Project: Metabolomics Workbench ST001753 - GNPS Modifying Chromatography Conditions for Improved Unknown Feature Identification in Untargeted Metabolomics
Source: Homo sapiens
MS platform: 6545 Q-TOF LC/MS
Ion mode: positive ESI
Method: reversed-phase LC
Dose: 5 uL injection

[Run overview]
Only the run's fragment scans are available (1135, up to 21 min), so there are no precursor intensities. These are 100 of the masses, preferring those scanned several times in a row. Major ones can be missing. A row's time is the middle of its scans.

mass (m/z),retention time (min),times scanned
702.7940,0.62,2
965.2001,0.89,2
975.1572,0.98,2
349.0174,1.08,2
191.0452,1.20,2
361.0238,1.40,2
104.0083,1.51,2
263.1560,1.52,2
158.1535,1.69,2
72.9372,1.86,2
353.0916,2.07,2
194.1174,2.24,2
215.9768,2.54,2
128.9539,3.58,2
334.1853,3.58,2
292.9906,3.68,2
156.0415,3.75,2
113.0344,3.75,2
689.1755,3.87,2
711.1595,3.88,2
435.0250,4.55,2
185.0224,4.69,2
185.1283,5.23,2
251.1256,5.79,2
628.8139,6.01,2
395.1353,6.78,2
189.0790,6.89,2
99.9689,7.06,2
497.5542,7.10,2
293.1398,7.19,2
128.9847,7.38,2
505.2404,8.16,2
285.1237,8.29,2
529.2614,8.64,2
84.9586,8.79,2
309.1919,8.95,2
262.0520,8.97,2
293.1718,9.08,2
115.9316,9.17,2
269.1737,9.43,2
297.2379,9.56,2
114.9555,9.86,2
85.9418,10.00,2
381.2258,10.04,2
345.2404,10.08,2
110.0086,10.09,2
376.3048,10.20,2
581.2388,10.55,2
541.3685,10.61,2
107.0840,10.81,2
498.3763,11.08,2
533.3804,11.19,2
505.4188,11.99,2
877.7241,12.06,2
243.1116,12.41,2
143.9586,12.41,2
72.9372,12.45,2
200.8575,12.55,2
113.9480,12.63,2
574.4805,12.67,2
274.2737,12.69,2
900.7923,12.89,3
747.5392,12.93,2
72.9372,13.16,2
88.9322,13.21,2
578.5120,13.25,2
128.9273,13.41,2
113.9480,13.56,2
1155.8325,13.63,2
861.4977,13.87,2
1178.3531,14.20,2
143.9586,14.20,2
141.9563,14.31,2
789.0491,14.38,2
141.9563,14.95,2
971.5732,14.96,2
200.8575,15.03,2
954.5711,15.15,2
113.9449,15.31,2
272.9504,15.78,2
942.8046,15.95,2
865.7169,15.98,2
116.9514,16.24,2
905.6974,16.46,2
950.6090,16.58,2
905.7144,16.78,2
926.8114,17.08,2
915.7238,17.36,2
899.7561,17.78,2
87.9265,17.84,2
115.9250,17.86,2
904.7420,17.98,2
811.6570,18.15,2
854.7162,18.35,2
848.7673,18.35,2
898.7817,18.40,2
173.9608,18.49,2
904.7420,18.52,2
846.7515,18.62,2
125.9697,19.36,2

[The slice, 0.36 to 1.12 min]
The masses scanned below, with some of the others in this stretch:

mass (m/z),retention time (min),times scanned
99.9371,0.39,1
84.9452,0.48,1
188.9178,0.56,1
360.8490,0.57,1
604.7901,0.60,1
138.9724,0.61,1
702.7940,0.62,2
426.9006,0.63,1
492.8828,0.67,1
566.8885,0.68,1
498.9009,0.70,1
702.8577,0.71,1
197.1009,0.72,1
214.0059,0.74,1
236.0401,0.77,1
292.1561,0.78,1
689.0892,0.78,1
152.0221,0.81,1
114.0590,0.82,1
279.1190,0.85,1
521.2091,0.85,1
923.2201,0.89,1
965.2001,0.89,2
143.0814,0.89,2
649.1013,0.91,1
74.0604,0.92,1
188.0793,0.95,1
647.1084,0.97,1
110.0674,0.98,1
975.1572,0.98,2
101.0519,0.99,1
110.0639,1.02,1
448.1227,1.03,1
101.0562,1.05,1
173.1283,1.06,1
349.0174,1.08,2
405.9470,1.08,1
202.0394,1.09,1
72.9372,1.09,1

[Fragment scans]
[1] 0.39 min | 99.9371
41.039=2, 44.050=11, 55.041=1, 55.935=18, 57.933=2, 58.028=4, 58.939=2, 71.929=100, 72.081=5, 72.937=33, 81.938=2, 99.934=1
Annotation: Unknown.

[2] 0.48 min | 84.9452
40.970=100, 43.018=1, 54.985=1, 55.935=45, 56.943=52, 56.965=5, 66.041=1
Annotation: Reads as inorganic or metal-containing ion.

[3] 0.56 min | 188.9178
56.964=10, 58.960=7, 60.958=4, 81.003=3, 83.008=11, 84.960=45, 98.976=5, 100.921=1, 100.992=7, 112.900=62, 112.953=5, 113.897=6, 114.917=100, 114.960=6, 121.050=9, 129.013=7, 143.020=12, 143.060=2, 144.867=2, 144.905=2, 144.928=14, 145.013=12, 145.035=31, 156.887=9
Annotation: Neutral losses: CO2 to 144.928, C2H2O3 to 114.917.

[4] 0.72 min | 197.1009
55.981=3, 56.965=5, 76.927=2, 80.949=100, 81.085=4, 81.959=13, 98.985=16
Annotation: Ion formula C6H14N4NaO2+; adduct and structure open. Another ion of the same compound would help confirm this. Some main peaks are unassigned, so the spectrum may be mixed.

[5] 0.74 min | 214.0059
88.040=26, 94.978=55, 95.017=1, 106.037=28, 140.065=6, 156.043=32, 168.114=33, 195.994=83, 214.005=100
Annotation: Neutral losses: H2O to 195.994.

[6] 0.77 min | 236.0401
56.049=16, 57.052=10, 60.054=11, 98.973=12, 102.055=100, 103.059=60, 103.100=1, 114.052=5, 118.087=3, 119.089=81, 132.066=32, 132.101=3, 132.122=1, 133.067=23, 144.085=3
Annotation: Small ions: 132.066 C5H10NO3+, 102.055 C4H8NO2+.

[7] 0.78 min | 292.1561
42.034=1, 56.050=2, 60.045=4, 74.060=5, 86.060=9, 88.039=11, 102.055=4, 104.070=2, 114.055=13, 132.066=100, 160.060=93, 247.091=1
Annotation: Small ions: 132.066 C5H10NO3+, 114.055 C5H8NO2+, 88.039 C3H6NO2+, 86.060 C4H8NO+, 74.060 C3H8NO+. Tentative formulas, best first: C16H22NO4+, score 0.48; C13H26NO4S+, score 0.23.

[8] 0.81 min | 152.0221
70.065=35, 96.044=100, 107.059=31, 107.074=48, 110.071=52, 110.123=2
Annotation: Best ion formula, uncertain: C4H7KN3O+. Another ion of the same compound would help confirm this. Some main peaks are unassigned, so the spectrum may be mixed.

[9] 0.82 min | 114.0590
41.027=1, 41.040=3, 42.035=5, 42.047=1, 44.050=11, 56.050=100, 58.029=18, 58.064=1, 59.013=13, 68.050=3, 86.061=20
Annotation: Not annotated.

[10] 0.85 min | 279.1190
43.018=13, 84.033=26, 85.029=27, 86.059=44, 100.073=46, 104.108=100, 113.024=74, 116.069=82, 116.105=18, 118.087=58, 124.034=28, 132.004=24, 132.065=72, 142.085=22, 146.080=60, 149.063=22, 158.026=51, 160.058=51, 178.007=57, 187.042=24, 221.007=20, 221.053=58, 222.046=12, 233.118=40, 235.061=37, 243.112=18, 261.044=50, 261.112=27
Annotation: Likely formula C10H18N2O7 ([M+H]+, ion C10H19N2O7+).

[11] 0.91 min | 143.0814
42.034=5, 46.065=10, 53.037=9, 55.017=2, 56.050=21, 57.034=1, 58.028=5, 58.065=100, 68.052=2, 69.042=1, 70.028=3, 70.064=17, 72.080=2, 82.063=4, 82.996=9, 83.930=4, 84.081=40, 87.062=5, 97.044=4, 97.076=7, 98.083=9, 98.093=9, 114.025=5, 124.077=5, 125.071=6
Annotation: Likely formula C6H10N2O2 ([M+H]+, ion C6H11N2O2+).
Assigned peaks:
- 42.034 C2H4N+
- 46.065 C2H8N+
- 53.037 C4H5+
- 56.050 C3H6N+
- 58.028 C2H4NO+
- 58.065 C3H8N+
- 70.064 C4H8N+
- 84.081 C5H10N+
- 97.076 C5H9N2+
- 125.071 C6H9N2O+

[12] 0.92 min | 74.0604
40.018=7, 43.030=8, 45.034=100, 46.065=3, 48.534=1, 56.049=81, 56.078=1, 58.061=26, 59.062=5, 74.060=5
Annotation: Likely formula C3H7NO ([M+H]+, ion C3H8NO+).
Assigned peaks:
- 40.018 C2H2N+
- 45.034 C2H5O+
- 56.049 C3H6N+
- 74.060 C3H8NO+ (precursor)

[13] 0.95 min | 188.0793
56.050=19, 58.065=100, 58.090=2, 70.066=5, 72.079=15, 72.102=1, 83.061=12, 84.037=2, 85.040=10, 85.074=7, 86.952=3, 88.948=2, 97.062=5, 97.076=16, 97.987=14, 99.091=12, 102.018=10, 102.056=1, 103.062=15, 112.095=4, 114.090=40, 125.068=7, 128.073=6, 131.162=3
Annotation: Small ions: 97.076 C5H9N2+, 85.040 C3H5N2O+, 83.061 C4H7N2+, 58.065 C3H8N+, 56.050 C3H6N+. Tentative formulas, best first: C5H10N5O3+, score 0.09.

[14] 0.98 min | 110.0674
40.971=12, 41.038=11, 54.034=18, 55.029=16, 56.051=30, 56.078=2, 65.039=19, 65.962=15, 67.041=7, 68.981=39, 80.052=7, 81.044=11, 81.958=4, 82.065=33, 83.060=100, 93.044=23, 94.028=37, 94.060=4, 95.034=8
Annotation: Small ions: 41.038 C3H5+.

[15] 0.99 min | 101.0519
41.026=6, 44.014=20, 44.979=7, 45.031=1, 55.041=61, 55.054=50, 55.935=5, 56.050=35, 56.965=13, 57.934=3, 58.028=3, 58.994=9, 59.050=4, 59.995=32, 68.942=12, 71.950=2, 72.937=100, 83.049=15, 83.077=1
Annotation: Not annotated.

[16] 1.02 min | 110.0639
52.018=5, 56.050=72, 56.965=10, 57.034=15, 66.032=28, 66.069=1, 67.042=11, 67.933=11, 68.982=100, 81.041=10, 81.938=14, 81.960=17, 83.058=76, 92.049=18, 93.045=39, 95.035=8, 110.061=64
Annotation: Unknown.

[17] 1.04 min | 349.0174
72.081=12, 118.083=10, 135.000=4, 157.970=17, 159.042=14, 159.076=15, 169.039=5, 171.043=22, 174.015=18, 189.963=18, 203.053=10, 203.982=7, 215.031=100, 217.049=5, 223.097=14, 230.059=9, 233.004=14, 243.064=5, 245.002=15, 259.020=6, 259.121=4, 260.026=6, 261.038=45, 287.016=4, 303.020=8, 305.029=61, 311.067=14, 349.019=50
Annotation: Neutral losses: CO2 to 305.029. Small ions: 72.081 C4H10N+.

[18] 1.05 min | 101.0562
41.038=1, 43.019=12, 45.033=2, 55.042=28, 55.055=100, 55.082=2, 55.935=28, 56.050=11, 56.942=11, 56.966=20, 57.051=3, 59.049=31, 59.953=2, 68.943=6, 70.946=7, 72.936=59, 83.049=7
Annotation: Small ions: 59.049 C3H7O+.

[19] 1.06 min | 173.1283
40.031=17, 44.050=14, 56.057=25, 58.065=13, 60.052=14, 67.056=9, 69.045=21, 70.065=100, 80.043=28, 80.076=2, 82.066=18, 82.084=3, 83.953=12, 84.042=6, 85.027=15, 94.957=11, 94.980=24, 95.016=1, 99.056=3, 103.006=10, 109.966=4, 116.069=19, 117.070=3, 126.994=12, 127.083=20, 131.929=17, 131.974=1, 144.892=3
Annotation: Likely formula C8H16N2O2 ([M+H]+, ion C8H17N2O2+).
Assigned peaks:
- 44.050 C2H6N+
- 58.065 C3H8N+
- 69.045 C3H5N2+
- 70.065 C4H8N+
- 82.066 C5H8N+
- 116.069 C5H10NO2+

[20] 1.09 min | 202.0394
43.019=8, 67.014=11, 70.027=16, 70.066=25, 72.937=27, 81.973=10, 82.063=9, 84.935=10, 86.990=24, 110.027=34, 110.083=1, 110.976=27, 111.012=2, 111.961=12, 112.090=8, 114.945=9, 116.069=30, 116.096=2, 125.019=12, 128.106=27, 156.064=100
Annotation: Neutral losses: C3H9NO2 to 110.976. Small ions: 70.066 C4H8N+. Commonly read as 70.066 (proline immonium), though other structures fit.

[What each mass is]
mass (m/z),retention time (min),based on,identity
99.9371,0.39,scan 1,unknown
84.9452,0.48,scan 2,probably an inorganic or metal-containing ion
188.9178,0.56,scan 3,unknown
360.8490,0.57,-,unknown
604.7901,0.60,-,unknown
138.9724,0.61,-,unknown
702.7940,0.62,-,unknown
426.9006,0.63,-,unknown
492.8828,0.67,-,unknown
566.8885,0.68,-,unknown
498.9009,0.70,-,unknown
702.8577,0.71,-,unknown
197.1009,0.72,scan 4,probably C6H14N4NaO2+ (the spectrum may be mixed)
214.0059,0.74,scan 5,unknown
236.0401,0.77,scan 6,unknown
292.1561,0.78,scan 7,unknown
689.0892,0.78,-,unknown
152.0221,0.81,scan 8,tentatively C4H7KN3O+ (the spectrum may be mixed)
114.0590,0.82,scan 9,unknown
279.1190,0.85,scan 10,probably C10H18N2O7 [M+H]+
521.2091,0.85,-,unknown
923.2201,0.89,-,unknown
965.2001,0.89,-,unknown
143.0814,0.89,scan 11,probably C6H10N2O2 [M+H]+
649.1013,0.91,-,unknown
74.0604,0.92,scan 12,probably C3H7NO [M+H]+
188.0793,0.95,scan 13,unknown
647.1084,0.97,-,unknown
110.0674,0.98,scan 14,unknown
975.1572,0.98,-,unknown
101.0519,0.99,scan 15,unknown
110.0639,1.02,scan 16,unknown
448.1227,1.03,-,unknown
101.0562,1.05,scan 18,unknown
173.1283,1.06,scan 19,probably C8H16N2O2 [M+H]+
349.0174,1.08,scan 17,unknown
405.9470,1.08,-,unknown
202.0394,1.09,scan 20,unknown
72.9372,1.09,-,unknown